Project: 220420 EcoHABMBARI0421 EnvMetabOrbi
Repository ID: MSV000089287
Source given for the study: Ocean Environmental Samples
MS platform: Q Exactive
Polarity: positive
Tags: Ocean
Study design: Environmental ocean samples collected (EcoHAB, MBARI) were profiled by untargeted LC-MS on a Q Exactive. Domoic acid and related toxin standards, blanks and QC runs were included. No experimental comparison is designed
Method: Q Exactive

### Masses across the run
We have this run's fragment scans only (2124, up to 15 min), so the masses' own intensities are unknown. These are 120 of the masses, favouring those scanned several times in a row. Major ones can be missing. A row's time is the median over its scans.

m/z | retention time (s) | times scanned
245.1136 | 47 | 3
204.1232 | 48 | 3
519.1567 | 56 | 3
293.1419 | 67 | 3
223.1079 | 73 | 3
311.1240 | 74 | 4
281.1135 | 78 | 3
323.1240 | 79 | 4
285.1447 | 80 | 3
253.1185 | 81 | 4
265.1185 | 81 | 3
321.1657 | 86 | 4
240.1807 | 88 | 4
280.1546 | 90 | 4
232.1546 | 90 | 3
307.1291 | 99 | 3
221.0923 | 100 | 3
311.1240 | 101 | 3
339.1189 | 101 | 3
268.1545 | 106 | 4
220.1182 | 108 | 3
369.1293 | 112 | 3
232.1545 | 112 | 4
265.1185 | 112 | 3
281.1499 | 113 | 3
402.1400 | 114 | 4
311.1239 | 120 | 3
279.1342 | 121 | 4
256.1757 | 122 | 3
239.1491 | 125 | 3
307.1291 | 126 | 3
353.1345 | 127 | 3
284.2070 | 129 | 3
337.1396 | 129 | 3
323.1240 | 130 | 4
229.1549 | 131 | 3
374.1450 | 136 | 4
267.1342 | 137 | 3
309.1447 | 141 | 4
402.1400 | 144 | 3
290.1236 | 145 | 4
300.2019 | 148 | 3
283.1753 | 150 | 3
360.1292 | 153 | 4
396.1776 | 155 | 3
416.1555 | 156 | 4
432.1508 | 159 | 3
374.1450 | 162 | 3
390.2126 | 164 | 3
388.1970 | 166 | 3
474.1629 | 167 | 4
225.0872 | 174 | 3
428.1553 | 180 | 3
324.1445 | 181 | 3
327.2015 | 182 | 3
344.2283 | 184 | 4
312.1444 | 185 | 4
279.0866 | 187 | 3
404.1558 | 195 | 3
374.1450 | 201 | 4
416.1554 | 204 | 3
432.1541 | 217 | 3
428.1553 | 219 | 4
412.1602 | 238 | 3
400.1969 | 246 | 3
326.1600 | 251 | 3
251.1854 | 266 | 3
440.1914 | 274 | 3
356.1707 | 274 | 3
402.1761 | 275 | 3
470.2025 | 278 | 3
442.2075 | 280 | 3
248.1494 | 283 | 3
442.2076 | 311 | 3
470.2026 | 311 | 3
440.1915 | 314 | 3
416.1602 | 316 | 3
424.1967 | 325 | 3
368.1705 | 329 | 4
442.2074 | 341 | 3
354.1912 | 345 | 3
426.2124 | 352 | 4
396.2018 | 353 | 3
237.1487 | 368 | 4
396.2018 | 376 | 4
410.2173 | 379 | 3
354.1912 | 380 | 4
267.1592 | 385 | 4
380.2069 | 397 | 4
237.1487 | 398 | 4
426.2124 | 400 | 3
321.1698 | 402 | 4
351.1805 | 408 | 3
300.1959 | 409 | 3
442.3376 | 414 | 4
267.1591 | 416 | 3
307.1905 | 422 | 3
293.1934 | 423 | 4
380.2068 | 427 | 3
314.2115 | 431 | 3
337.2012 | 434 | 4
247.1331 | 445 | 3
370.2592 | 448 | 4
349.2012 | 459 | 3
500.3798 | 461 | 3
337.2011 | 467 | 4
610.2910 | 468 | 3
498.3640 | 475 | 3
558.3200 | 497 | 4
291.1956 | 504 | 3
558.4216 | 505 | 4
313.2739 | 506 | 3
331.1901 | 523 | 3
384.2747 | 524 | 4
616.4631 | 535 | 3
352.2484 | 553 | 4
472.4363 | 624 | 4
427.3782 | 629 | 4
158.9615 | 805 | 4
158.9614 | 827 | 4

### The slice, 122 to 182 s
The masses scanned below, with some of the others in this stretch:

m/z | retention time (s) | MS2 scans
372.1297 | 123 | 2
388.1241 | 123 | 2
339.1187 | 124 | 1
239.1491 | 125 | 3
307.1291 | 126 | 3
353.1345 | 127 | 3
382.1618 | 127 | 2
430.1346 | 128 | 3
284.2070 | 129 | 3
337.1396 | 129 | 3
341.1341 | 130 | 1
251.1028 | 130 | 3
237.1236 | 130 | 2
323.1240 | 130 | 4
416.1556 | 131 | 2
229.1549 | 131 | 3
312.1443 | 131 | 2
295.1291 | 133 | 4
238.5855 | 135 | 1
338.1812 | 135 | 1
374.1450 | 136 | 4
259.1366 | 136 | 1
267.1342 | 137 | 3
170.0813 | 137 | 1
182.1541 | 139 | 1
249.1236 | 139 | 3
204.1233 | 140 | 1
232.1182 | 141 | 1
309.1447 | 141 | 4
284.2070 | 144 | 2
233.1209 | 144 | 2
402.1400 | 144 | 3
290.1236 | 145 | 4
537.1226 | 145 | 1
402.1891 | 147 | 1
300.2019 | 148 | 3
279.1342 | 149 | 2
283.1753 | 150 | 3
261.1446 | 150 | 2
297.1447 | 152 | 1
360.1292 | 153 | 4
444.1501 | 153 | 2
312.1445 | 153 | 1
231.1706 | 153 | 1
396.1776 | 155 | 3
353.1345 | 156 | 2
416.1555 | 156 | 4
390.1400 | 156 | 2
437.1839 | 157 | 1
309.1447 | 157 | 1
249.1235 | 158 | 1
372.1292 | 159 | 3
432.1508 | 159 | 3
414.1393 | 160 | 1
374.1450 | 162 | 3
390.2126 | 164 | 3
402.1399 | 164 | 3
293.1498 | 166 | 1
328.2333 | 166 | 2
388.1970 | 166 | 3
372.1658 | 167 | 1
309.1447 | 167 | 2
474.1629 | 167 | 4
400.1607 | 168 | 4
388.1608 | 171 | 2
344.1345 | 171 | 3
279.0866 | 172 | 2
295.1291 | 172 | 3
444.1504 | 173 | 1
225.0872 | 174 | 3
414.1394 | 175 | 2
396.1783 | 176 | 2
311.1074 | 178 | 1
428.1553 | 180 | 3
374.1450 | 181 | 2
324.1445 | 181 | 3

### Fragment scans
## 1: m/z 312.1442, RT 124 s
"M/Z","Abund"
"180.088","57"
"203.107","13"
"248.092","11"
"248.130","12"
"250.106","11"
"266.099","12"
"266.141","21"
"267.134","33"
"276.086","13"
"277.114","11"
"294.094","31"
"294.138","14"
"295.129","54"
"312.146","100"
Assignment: C15H22NO6+; most likely C15H21NO6 as [M+H]+. No structure assigned.

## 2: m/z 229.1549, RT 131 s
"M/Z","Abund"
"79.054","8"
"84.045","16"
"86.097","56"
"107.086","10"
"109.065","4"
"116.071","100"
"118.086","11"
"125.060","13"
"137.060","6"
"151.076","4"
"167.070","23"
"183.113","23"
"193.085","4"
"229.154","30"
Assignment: C11H21N2O3+; most likely C11H20N2O3 as [M+H]+. No structure assigned.
Ranked candidates for C11H20N2O3 [M+H]+:
  19% H-Ile-Pro-OH, CCC(C)C(N)C(=O)N1CCCC1C(=O)O
  10% Leucylproline, CC(C)CC(N)C(=O)N1CCCC1C(=O)O
  71% not listed
Peaks:
  79.054: C6H7+
  84.045: C4H6NO+
  86.097: C5H12N+
  107.086: C8H11+
  109.065: C7H9O+
  116.071: C5H10NO2+
  118.086: C5H12NO2+
  125.060: C7H9O2+
  137.060: C8H9O2+
  151.076: C9H11O2+
  183.113: C9H15N2O2+ (loss of C2H6O)
  229.154: C11H21N2O3+ (precursor)

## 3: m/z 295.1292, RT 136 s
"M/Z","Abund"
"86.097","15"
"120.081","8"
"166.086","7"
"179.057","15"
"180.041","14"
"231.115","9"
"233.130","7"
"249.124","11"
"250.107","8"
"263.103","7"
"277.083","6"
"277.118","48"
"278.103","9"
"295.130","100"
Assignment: Ion formula probably C14H19N2O5+.
Peaks:
  86.097: C5H12N+
  120.081: C8H10N+
  166.086: C9H12NO2+
  249.124: C13H17N2O3+ (loss of CH2O2)
  250.107: C13H16NO4+ (loss of CH3NO)
  263.103: C13H15N2O4+ (loss of CH4O)
  277.118: C14H17N2O4+ (loss of H2O)
  278.103: C14H16NO5+ (loss of NH3)
  295.130: C14H19N2O5+ (precursor)

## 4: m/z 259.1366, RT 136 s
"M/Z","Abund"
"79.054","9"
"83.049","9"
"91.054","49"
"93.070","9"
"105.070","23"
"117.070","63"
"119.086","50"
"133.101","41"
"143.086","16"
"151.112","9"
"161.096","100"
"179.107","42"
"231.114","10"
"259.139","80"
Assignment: Tentative formulas, best first: C13H23O3S+, score 0.88. Assuming C13H23O3S+: fragments: 179.107 C11H15O2+, 161.096 C11H13O+, 151.112 C10H15O+, 143.086 C11H11+, 133.101 C10H13+, 119.086 C9H11+, 117.070 C9H9+, 105.070 C8H9+, 93.070 C7H9+, 91.054 C7H7+, 83.049 C5H7O+, 79.054 C6H7+.

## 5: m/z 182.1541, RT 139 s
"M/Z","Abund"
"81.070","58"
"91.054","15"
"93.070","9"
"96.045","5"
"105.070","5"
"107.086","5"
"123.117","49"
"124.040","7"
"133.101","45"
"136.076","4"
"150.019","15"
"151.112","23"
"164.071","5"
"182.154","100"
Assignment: The ion is C11H20NO+.
Peaks:
  81.070: C6H9+
  91.054: C7H7+
  93.070: C7H9+ (loss of C4H11NO)
  96.045: C5H6NO+ (loss of C6H14)
  105.070: C8H9+
  107.086: C8H11+ (loss of C3H9NO)
  123.117: C9H15+ (loss of C2H5NO)
  133.101: C10H13+
  151.112: C10H15O+ (loss of CH5N)
  182.154: C11H20NO+ (precursor)

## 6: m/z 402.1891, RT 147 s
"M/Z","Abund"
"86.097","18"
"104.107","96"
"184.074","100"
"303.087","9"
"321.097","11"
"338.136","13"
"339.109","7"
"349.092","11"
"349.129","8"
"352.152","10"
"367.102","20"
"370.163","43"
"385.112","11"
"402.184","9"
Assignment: C15H33NO9P+; most likely C15H32NO9P as [M+H]+. No structure assigned.
Peaks:
  86.097: C5H12N+
  104.107: C5H14NO+
  184.074: C5H15NO4P+
  338.136: C13H25NO7P+
  352.152: C14H27NO7P+
  370.163: C14H29NO8P+ (loss of CH4O)

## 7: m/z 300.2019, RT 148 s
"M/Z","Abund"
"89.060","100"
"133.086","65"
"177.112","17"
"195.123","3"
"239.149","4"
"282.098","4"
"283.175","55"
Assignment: Hexaethylene glycol, OCCOCCOCCOCCOCCOCCO; C12H26O7, [M+NH4]+. No standard was run. Likely class: Organooxygen compounds.
Ranked candidates for C12H26O7 [M+NH4]+:
  95% Hexaethylene glycol, OCCOCCOCCOCCOCCOCCO
  5% not listed
Peaks:
  89.060: C4H9O2+
  133.086: C6H13O3+
  283.175: C12H27O7+ (loss of NH3)

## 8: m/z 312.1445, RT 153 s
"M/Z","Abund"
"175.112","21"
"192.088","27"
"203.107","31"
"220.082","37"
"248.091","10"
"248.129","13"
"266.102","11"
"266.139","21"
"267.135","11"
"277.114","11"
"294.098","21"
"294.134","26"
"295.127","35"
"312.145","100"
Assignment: C15H22NO6+; most likely C15H21NO6 as [M+H]+. No structure assigned.
Ranked candidates for C15H21NO6 [M+H]+:
  25% Domoic acid, CC(=CC=CC(C)C(=O)O)C1CNC(C(=O)O)C1CC(=O)O
  75% not listed
Peaks:
  175.112: C12H15O+
  192.088: C7H14NO5+
  203.107: C13H15O2+
  220.082: C8H14NO6+ (loss of C7H8)
  248.129: C14H18NO3+ (loss of CH2O2 + H2O)
  266.102: C13H16NO5+ (loss of C2H6O)
  266.139: C14H20NO4+ (loss of CH2O2)
  294.134: C15H20NO5+ (loss of H2O)
  312.145: C15H22NO6+ (precursor)

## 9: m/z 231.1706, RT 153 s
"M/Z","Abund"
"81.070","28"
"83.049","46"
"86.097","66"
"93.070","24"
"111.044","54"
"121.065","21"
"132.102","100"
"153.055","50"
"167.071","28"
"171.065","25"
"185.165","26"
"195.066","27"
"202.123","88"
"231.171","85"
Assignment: C11H23N2O3+; most likely C11H22N2O3 as [M+H]+. No structure assigned. Likely class: Carboxylic acids and derivatives.
Peaks:
  81.070: C6H9+
  83.049: C5H7O+
  86.097: C5H12N+
  93.070: C7H9+
  111.044: C6H7O2+
  121.065: C8H9O+
  132.102: C6H14NO2+ (loss of C5H9NO)
  185.165: C10H21N2O+ (loss of CH2O2)
  231.171: C11H23N2O3+ (precursor)

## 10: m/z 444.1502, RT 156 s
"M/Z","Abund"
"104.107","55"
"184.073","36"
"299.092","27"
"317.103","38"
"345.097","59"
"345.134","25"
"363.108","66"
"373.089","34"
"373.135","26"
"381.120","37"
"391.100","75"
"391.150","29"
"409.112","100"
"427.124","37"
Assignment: Mass differences fit NH3 to 427.124, H2O + NH3 to 409.112. Small ions: 104.107 C5H14NO+.

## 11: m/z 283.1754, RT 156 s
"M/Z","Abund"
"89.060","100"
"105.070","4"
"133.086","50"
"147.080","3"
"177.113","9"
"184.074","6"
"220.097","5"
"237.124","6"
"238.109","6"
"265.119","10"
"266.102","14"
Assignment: Appears at about the same time as scan 7, and together they fit one molecule, C12H26O7, as [M+NH4]+ there and [M+H]+ here. Likely Hexaethylene glycol, OCCOCCOCCOCCOCCOCCO (C12H26O7, [M+H]+).
Ranked candidates for C12H26O7 [M+H]+:
  82% Hexaethylene glycol, OCCOCCOCCOCCOCCOCCO
  18% not listed
Peaks:
  89.060: C4H9O2+
  105.070: C8H9+
  133.086: C6H13O3+
  177.113: C8H17O4+

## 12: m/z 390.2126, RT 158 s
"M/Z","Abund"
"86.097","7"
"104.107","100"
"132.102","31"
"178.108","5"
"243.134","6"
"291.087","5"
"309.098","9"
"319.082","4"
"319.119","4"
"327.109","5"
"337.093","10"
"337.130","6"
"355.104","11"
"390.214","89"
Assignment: Ion formula probably C18H32NO8+. This spectrum alone may not be enough to confirm it.
Peaks:
  178.108: C7H16NO4+
  390.214: C18H32NO8+ (precursor)

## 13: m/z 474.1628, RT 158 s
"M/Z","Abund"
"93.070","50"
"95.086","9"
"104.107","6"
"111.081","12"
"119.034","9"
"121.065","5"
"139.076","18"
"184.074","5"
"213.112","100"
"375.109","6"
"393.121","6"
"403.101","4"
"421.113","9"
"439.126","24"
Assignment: Mass differences fit H2O + NH3 to 439.126. Small ions: 139.076 C8H11O2+, 121.065 C8H9O+, 119.034 C4H7O4+, 111.081 C7H11O+, 104.107 C5H14NO+, 95.086 C7H11+, 93.070 C7H9+.

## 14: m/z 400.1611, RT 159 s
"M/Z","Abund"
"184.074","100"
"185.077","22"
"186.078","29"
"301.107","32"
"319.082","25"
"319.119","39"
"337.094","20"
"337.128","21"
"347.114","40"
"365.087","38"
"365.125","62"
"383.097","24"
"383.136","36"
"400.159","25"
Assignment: Mass differences fit H2O + NH3 to 365.125. Tentative formulas, best first: C18H26NO9+, score 0.29.

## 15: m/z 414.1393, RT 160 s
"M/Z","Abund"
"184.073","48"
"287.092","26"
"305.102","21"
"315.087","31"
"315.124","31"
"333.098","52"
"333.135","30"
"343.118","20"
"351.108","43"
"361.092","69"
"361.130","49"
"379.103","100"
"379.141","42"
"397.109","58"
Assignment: Mass differences fit H2O + NH3 to 379.103.

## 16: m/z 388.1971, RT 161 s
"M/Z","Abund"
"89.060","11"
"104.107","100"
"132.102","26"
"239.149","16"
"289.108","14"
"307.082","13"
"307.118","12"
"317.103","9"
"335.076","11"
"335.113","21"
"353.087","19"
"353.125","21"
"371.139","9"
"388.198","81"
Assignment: Small ions: 132.102 C6H14NO2+, 104.107 C5H14NO+, 89.060 C4H9O2+. Tentative formulas, best first: C18H30NO8+, score 0.25.

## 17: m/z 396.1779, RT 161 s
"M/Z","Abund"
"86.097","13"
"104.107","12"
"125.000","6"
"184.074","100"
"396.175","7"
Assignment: A weak lead: LPC 8:2;O, C16H30NO8P, [M+H]+.
Peaks:
  86.097: C5H12N+
  104.107: C5H14NO+
  125.000: C2H6O4P+
  184.074: C5H15NO4P+
  396.175: C16H31NO8P+ (precursor)

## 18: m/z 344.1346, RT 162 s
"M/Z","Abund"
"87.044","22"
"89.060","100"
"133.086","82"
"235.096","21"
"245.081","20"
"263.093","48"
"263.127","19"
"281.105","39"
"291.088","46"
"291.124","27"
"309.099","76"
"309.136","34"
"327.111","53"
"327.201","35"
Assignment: C15H22NO8+; most likely C15H18O8 as [M+NH4]+. No structure assigned.

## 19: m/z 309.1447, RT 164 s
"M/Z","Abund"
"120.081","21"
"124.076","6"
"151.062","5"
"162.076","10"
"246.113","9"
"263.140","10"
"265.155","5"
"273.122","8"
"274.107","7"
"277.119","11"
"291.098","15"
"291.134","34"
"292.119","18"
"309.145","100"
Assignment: C15H21N2O5+; most likely C15H20N2O5 as [M+H]+. No structure assigned.
Peaks:
  120.081: C8H10N+
  124.076: C7H10NO+
  151.062: C8H9NO2+•
  162.076: C6H12NO4+
  246.113: C14H16NO3+ (loss of CH5NO2)
  263.140: C14H19N2O3+ (loss of CH2O2)
  265.155: C14H21N2O3+ (loss of CO2)
  274.107: C15H16NO4+ (loss of H2O + NH3)
  277.119: C14H17N2O4+ (loss of CH4O)
  291.134: C15H19N2O4+ (loss of H2O)
  292.119: C15H18NO5+ (loss of NH3)
  309.145: C15H21N2O5+ (precursor)

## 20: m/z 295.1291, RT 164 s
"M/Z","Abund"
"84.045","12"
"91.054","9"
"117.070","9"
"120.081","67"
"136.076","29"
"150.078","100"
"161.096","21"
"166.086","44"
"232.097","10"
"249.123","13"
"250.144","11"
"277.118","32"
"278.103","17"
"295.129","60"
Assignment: Likely Glutamylphenylalanine, NC(CCC(=O)NC(Cc1ccccc1)C(=O)O)C(=O)O (C14H18N2O5, [M+H]+).
Ranked candidates for C14H18N2O5 [M+H]+:
  76% Glutamylphenylalanine, NC(CCC(=O)NC(Cc1ccccc1)C(=O)O)C(=O)O
  24% not listed
Peaks:
  84.045: C4H6NO+
  91.054: C7H7+ benzyl/tropylium
  117.070: C9H9+
  120.081: C8H10N+ phenylalanine immonium
  136.076: C8H10NO+
  161.096: C11H13O+
  166.086: C9H12NO2+
  232.097: C13H14NO3+ (loss of CH5NO2)
  249.123: C13H17N2O3+ (loss of CH2O2)
  277.118: C14H17N2O4+ (loss of H2O)
  278.103: C14H16NO5+ (loss of NH3)
  295.129: C14H19N2O5+ (precursor)

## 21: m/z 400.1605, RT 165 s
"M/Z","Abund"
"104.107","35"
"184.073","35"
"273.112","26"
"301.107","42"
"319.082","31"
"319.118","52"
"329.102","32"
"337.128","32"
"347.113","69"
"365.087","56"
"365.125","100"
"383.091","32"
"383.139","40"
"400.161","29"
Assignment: Mass differences fit H2O + NH3 to 365.125. Small ions: 104.107 C5H14NO+.

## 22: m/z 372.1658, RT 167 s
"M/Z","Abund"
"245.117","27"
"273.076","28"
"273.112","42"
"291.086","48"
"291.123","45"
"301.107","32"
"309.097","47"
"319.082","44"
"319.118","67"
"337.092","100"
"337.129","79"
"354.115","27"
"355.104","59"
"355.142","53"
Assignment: C17H26NO8+; most likely C17H22O8 as [M+NH4]+. No structure assigned.
Peaks:
  245.117: C15H17O3+
  273.076: C15H13O5+
  273.112: C16H17O4+
  291.086: C15H15O6+
  291.123: C16H19O5+
  301.107: C17H17O5+
  309.097: C15H17O7+
  319.118: C17H19O6+ (loss of 2 H2O + NH3)
  337.129: C17H21O7+ (loss of H2O + NH3)

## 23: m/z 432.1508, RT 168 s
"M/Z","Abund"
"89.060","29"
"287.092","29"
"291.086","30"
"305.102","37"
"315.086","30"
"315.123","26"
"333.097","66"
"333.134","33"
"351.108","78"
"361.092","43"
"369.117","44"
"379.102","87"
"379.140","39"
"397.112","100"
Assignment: C18H26NO11+; most likely C18H22O11 as [M+NH4]+. No structure assigned.
Peaks:
  89.060: C4H9O2+
  287.092: C16H15O5+
  291.086: C15H15O6+
  305.102: C16H17O6+
  315.086: C17H15O6+
  333.097: C17H17O7+
  351.108: C17H19O8+
  361.092: C18H17O8+
  379.102: C18H19O9+ (loss of 2 H2O + NH3)

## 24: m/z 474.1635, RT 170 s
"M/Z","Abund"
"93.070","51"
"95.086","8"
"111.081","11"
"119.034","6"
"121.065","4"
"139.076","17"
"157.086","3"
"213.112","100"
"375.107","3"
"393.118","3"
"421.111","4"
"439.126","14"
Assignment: Mass differences fit H2O + NH3 to 439.126. Small ions: 139.076 C8H11O2+, 119.034 C4H7O4+, 111.081 C7H11O+, 95.086 C7H11+, 93.070 C7H9+.

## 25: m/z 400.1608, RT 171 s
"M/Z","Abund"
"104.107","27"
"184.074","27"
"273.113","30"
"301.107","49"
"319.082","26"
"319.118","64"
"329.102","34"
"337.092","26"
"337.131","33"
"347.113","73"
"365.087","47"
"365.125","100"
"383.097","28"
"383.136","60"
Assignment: The ion is C18H26NO9+.
Peaks:
  273.113: C16H17O4+
  301.107: C17H17O5+
  319.082: C16H15O7+
  319.118: C17H19O6+
  329.102: C18H17O6+
  337.092: C16H17O8+
  347.113: C18H19O7+ (loss of 2 H2O + NH3)

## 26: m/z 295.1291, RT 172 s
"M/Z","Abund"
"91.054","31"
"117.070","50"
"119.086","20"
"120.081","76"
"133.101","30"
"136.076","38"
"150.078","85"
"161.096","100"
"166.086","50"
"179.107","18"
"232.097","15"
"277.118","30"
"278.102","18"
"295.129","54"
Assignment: Likely Glutamylphenylalanine, NC(CCC(=O)NC(Cc1ccccc1)C(=O)O)C(=O)O (C14H18N2O5, [M+H]+). Likely class: Carboxylic acids and derivatives.
Ranked candidates for C14H18N2O5 [M+H]+:
  73% Glutamylphenylalanine, NC(CCC(=O)NC(Cc1ccccc1)C(=O)O)C(=O)O
  27% not listed
Peaks:
  91.054: C7H7+ benzyl/tropylium
  117.070: C9H9+
  119.086: C9H11+
  120.081: C8H10N+ phenylalanine immonium
  133.101: C10H13+
  136.076: C8H10NO+
  161.096: C11H13O+
  166.086: C9H12NO2+
  179.107: C11H15O2+
  232.097: C13H14NO3+ (loss of CH5NO2)
  277.118: C14H17N2O4+ (loss of H2O)
  278.102: C14H16NO5+ (loss of NH3)
  295.129: C14H19N2O5+ (precursor)

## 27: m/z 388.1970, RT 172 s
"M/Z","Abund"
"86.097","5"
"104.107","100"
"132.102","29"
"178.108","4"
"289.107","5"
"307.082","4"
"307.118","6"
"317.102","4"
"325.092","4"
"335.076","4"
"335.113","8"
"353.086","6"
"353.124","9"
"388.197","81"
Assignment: Ion formula probably C18H30NO8+. This spectrum alone may not be enough to confirm it.
Peaks:
  289.107: C16H17O5+
  307.118: C16H19O6+
  388.197: C18H30NO8+ (precursor)

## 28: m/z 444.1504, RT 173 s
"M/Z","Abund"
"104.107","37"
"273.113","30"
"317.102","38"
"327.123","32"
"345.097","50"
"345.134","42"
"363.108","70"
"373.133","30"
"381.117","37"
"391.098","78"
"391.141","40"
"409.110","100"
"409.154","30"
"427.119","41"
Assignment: The ion is C19H26NO11+.
Peaks:
  273.113: C16H17O4+
  317.102: C17H17O6+
  345.097: C18H17O7+
  363.108: C18H19O8+

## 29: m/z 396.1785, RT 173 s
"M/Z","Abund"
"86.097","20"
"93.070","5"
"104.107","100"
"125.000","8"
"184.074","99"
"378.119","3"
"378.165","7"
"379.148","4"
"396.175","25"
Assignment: A weak lead: LPC 8:2;O, C16H30NO8P, [M+H]+.
Peaks:
  86.097: C5H12N+
  93.070: C7H9+
  104.107: C5H14NO+
  125.000: C2H6O4P+
  184.074: C5H15NO4P+
  396.175: C16H31NO8P+ (precursor)

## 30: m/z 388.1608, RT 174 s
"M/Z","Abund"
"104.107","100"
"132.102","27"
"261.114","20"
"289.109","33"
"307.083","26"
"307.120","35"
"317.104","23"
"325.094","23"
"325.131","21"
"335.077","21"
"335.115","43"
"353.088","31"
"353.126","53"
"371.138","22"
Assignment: The ion is C17H26NO9+.

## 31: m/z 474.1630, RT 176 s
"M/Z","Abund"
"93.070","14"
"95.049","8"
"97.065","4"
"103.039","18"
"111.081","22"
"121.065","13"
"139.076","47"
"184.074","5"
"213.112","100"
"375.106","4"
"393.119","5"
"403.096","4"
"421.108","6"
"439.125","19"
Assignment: Mass differences fit H2O + NH3 to 439.125. Small ions: 139.076 C8H11O2+, 121.065 C8H9O+, 111.081 C7H11O+, 103.039 C4H7O3+, 95.049 C6H7O+, 93.070 C7H9+.

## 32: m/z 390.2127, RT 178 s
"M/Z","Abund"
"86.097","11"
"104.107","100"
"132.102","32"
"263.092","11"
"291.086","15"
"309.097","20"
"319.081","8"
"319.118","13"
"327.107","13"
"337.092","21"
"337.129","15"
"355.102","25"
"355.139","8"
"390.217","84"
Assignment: Small ions: 132.102 C6H14NO2+, 104.107 C5H14NO+, 86.097 C5H12N+. Tentative formulas, best first: C18H32NO8+, score 0.16.

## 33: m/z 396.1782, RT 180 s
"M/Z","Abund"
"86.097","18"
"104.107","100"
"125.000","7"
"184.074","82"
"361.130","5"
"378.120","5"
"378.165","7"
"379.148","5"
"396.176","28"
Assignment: A weak lead: LPC 8:2;O, C16H30NO8P, [M+H]+.
Peaks:
  86.097: C5H12N+
  104.107: C5H14NO+
  125.000: C2H6O4P+
  184.074: C5H15NO4P+
  396.176: C16H31NO8P+ (precursor)

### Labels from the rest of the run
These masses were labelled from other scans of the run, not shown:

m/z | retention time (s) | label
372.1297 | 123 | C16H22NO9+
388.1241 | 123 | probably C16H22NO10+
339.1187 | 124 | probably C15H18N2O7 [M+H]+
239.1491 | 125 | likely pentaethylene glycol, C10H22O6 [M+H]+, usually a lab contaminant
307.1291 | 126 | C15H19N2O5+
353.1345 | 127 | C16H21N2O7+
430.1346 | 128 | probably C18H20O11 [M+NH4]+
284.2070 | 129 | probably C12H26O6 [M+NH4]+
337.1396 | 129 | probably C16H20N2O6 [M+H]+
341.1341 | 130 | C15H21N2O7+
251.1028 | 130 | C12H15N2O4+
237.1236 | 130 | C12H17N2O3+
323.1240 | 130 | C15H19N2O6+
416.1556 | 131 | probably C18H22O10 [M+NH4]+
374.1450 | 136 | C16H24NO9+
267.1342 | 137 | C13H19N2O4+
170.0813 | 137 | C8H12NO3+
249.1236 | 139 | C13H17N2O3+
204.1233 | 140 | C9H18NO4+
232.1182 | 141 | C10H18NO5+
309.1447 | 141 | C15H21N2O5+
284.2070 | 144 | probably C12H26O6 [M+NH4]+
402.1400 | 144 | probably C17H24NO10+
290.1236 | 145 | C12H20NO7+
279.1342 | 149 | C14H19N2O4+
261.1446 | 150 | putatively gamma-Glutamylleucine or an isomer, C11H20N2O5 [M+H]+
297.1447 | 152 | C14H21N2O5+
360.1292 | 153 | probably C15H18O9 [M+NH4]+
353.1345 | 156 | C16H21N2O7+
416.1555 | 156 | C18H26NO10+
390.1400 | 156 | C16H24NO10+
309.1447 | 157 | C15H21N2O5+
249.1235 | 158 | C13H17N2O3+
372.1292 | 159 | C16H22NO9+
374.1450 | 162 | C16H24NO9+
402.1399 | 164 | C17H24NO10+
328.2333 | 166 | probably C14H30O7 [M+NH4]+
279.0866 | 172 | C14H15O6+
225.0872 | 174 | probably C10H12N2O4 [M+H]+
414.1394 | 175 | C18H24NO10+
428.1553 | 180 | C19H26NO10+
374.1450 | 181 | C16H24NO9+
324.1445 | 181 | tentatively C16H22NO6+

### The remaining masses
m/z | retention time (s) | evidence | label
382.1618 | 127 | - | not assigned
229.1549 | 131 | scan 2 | probably C11H20N2O3 [M+H]+
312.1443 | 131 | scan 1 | probably C15H21NO6 [M+H]+
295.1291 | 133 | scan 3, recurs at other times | tentatively C14H19N2O5+ (perhaps background, or a peak's tail)
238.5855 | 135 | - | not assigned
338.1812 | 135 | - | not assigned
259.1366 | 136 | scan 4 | not assigned
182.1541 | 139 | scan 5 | C11H20NO+
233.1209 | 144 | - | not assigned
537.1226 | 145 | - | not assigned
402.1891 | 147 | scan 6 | probably C15H32NO9P [M+H]+
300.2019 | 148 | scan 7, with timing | probably [M+NH4]+ of the molecule that gives 283.1753 (likely Hexaethylene glycol), usually a lab contaminant
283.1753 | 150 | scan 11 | likely Hexaethylene glycol, C12H26O7 [M+H]+, usually a lab contaminant
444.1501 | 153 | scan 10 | not assigned
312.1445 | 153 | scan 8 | probably C15H21NO6 [M+H]+
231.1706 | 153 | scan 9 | probably C11H22N2O3 [M+H]+
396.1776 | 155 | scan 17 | tentatively LPC 8:2;O, C16H30NO8P [M+H]+
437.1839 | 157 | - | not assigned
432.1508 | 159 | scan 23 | probably C18H22O11 [M+NH4]+
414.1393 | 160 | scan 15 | not assigned
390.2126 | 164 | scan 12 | tentatively C18H32NO8+
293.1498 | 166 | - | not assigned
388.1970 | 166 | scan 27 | tentatively C18H30NO8+
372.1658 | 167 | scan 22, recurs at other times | probably C17H22O8 [M+NH4]+ (perhaps background, or a peak's tail)
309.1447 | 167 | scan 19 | probably C15H20N2O5 [M+H]+
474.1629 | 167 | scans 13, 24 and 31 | not assigned
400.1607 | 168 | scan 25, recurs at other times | C18H26NO9+ (perhaps background, or a peak's tail)
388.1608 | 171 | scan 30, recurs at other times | probably C17H26NO9+ (perhaps background, or a peak's tail)
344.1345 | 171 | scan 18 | probably C15H18O8 [M+NH4]+
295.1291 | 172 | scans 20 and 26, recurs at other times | likely Glutamylphenylalanine, C14H18N2O5 [M+H]+ (perhaps background, or a peak's tail)
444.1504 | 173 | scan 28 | C19H26NO11+
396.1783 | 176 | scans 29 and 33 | tentatively LPC 8:2;O, C16H30NO8P [M+H]+
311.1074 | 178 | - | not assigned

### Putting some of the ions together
- At 150 s, 2 masses probably come from one molecule, likely Hexaethylene glycol (C12H26O7), usually a lab contaminant: 283.1753 [M+H]+ and 300.2019 [M+NH4]+.